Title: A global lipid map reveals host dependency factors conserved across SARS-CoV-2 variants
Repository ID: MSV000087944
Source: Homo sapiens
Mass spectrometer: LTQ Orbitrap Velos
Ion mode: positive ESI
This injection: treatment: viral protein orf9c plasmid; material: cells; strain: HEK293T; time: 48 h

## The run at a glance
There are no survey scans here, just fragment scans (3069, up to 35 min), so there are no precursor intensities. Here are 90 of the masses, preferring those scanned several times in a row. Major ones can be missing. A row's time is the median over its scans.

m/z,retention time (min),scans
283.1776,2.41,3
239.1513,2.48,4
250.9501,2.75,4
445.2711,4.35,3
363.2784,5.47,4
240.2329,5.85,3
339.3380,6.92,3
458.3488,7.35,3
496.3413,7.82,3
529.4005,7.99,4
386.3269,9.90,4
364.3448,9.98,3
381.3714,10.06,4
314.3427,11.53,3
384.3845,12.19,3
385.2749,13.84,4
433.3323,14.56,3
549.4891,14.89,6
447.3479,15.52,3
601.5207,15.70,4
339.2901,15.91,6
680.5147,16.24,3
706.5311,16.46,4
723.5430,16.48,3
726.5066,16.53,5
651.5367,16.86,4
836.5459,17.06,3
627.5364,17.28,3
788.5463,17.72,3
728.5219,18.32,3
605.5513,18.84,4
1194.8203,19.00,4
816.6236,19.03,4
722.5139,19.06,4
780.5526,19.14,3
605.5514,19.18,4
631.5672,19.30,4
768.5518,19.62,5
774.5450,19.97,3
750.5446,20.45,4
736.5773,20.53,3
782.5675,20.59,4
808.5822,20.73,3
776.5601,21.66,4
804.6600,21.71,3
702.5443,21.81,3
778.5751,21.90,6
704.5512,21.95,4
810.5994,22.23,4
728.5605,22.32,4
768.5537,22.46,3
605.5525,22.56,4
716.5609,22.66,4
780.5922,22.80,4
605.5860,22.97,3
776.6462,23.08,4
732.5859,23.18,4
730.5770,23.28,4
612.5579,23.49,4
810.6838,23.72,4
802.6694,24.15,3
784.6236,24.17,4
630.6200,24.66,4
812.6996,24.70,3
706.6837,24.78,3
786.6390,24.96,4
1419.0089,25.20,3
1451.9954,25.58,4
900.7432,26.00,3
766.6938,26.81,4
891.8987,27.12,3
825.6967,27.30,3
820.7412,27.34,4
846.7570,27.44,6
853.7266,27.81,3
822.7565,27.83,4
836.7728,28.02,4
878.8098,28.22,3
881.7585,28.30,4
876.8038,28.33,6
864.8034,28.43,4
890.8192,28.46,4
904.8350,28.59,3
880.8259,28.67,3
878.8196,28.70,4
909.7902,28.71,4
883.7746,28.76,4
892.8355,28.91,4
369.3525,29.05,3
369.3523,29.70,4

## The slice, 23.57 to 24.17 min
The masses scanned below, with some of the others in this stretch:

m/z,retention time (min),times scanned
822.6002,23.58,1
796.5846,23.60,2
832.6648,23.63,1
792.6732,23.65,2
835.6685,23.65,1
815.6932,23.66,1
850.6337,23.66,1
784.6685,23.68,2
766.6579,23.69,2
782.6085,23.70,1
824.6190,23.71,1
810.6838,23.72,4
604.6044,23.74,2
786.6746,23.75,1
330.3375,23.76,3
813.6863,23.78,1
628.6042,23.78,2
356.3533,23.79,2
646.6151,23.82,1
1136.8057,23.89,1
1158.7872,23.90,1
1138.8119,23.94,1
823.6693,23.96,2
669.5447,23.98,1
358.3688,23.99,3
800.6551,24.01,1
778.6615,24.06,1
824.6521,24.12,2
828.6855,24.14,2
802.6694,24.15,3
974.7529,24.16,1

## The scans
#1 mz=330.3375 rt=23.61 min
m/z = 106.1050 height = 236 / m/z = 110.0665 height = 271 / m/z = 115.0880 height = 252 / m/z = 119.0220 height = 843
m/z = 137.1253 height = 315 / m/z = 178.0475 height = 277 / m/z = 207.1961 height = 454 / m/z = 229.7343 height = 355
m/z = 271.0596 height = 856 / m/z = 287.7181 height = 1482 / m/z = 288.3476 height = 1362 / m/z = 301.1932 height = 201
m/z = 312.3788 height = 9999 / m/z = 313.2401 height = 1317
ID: Ion formula probably C20H44NO2+. Some main peaks are unassigned, so the spectrum may be mixed.

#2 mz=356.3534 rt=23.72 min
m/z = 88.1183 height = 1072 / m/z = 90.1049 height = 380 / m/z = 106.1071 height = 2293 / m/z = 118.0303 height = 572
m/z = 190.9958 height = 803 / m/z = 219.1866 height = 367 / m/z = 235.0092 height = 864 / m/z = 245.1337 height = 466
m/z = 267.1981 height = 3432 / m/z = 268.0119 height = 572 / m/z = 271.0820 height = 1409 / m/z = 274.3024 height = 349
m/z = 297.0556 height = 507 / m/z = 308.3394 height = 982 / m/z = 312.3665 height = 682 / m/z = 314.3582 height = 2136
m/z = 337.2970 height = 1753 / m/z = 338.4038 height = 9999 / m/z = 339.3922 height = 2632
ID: Ion formula probably C22H46NO2+. Some main peaks are unassigned, so the spectrum may be mixed.

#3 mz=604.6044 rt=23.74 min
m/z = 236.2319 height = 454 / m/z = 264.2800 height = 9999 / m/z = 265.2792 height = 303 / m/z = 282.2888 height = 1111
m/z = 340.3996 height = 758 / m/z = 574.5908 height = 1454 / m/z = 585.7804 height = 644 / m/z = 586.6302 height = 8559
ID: The ion is C40H78NO2+. This scan alone may not settle the call.

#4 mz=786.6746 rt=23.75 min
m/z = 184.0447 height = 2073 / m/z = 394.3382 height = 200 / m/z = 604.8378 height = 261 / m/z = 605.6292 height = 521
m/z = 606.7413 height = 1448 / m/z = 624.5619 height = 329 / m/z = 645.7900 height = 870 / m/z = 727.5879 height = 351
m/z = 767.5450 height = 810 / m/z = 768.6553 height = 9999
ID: Ion formula probably C46H90NO8+. What was isolated is the M+2 isotope of that ion.

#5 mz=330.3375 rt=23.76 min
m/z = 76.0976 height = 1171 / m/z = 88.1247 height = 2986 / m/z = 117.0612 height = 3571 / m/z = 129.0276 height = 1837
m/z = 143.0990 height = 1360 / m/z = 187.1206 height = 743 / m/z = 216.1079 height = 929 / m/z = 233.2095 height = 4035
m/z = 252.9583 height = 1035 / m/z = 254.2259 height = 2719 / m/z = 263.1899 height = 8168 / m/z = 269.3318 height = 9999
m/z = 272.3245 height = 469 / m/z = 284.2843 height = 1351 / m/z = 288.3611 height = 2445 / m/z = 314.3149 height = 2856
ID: The ion is C20H44NO2+. Some main peaks are unassigned, so the spectrum may be mixed.

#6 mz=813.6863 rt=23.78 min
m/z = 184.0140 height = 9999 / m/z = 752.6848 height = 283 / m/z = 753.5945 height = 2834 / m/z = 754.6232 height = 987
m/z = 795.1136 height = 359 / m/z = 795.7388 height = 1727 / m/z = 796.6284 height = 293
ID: Likely the lipid SM 42:2;O2 (C47H93N2O6P, [M+H]+). This scan alone may not settle the call.

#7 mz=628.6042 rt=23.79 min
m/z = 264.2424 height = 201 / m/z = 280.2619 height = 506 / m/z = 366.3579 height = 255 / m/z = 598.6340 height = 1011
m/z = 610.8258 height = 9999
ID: Likely inorganic or metal-containing ion.

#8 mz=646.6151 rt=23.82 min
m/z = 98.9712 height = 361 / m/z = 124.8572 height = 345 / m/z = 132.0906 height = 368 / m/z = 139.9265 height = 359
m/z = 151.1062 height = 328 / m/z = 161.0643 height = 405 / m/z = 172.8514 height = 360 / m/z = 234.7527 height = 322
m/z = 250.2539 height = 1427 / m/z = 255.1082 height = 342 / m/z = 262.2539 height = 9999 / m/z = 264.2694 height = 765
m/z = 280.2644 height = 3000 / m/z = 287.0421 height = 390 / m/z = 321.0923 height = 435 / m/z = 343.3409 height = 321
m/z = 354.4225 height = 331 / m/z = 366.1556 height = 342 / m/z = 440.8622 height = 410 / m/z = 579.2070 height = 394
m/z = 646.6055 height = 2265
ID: Ion C42H80NO3+, likely [M+H]+ of C42H79NO3; structure open. This scan alone may not settle the call.
Peaks: 250.2539 C17H32N+; 262.2539 C18H32N+; 264.2694 C18H34N+; 280.2644 C18H34NO+

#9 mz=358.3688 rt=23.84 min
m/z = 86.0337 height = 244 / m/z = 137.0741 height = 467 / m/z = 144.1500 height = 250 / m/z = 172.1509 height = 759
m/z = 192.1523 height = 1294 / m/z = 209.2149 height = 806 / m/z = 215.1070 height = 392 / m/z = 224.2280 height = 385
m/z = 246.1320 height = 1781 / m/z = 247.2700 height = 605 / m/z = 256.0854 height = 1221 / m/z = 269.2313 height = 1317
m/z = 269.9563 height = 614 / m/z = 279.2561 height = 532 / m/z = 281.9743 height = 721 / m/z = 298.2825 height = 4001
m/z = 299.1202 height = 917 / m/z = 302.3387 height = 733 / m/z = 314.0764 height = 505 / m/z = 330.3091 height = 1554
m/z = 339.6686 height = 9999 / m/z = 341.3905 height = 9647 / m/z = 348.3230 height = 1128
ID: Ion formula probably C22H48NO2+. Some main peaks are unassigned, so the spectrum may be mixed.

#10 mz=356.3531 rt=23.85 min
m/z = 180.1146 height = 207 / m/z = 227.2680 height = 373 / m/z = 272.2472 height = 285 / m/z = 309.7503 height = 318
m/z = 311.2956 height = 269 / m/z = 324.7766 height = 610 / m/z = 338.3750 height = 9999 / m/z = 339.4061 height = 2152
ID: Ion formula probably C22H46NO2+. Some main peaks are unassigned, so the spectrum may be mixed.

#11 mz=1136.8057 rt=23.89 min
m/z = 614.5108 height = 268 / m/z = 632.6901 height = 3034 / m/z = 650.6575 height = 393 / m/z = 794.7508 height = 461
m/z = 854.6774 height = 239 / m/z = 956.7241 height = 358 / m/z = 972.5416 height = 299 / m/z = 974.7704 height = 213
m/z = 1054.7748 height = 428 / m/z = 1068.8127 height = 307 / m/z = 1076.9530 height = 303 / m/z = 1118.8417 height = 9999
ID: Ion formula probably C60H114NO18+. This scan alone may not settle the call. Some main peaks are unassigned, so the spectrum may be mixed.

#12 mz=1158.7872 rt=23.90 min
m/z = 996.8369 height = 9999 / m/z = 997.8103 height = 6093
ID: Ion formula probably C60H113NNaO18+. This ion alone may not settle the call.

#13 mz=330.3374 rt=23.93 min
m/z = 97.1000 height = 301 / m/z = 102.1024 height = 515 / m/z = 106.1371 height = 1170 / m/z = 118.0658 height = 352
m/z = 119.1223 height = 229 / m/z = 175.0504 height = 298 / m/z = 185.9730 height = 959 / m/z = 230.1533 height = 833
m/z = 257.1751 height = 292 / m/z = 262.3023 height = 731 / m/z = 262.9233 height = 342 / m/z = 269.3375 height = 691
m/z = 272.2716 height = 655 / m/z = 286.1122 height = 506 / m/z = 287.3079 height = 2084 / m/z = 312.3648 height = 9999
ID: Ion formula probably C20H44NO2+. Some main peaks are unassigned, so the spectrum may be mixed.

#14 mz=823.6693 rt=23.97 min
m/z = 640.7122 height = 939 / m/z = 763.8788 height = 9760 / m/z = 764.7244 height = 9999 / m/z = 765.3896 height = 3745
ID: The ion is C46H93N2NaO6P+. This scan alone may not settle the call. Some main peaks are unassigned, so the spectrum may be mixed.

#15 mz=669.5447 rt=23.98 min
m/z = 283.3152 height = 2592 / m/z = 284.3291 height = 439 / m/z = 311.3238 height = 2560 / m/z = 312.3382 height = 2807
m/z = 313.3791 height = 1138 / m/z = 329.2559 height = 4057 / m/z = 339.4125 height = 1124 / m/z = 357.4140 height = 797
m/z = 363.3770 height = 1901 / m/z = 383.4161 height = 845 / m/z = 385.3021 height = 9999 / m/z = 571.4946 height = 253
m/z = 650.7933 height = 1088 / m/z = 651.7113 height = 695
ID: Ion formula probably C41H74NaO5+. This ion alone may not settle the call.

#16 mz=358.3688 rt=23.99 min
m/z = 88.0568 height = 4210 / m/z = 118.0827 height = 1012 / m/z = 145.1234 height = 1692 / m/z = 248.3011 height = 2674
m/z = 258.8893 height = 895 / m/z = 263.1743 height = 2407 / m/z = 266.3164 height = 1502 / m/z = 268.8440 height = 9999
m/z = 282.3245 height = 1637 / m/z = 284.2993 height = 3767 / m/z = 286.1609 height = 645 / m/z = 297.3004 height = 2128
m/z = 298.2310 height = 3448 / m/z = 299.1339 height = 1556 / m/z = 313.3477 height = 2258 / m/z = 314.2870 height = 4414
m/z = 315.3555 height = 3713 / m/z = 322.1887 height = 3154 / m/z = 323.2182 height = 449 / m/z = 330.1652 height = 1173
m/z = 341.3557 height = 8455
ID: The ion is C22H48NO2+.

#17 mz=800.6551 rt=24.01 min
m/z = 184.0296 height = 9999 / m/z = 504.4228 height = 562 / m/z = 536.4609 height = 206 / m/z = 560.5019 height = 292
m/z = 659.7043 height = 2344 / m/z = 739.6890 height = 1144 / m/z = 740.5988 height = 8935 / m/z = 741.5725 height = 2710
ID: Likely the lipid PC O-38:2 (C46H90NO7P, [M+H]+). This scan alone may not settle the call.
Peaks: 184.0296 C8H9O3P+•; 740.5988 C43H83NO6P+ (loss of C3H8O)

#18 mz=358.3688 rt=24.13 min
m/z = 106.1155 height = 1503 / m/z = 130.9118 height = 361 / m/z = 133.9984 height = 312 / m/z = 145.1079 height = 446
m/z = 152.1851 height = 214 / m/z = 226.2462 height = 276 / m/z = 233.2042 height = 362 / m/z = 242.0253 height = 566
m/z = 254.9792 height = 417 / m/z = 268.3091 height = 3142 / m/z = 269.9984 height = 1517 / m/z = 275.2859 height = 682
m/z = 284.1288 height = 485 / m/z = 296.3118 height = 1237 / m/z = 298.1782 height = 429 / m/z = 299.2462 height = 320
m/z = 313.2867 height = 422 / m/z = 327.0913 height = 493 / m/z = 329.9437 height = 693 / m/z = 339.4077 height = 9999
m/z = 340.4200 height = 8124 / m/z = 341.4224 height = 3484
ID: Ion formula probably C22H48NO2+. Some main peaks are unassigned, so the spectrum may be mixed.

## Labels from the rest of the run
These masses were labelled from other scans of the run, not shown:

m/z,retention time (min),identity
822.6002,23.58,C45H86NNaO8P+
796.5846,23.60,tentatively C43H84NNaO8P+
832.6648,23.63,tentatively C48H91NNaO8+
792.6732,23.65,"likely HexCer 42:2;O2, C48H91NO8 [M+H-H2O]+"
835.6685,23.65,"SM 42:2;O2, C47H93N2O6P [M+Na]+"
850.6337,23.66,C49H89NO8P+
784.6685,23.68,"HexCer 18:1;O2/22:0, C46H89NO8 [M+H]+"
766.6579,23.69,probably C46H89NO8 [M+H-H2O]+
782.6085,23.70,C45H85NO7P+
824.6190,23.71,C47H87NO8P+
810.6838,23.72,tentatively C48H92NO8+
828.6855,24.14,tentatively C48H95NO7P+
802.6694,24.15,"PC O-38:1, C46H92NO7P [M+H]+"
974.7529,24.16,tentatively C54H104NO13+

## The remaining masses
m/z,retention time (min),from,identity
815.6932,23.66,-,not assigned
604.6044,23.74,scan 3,probably C40H78NO2+
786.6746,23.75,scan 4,perhaps an isotope peak of C46H90NO8+
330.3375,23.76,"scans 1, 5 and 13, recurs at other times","tentatively C20H44NO2+ (the spectrum may be mixed) (perhaps background, or a peak's tail)"
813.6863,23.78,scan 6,"likely SM 42:2;O2, C47H93N2O6P [M+H]+"
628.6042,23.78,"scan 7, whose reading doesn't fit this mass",not assigned
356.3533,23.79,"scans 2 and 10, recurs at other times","tentatively C22H46NO2+ (the spectrum may be mixed) (perhaps background, or a peak's tail)"
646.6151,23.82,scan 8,probably C42H79NO3 [M+H]+
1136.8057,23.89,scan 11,tentatively C60H114NO18+ (the spectrum may be mixed)
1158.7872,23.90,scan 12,tentatively C60H113NNaO18+
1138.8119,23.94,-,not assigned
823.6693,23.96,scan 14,probably C46H93N2NaO6P+ (the spectrum may be mixed)
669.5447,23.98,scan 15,tentatively C41H74NaO5+
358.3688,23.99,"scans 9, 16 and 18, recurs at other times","tentatively C22H48NO2+ (the spectrum may be mixed) (perhaps background, or a peak's tail)"
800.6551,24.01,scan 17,"likely PC O-38:2, C46H90NO7P [M+H]+"
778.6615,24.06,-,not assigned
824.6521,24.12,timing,probably [M+Na]+ of the molecule that gives 802.6694 (PC O-38:1)

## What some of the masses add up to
- At 24.15 min, 2 masses probably come from one molecule, PC O-38:1 (C46H92NO7P): 802.6694 [M+H]+ and 824.6521 [M+Na]+.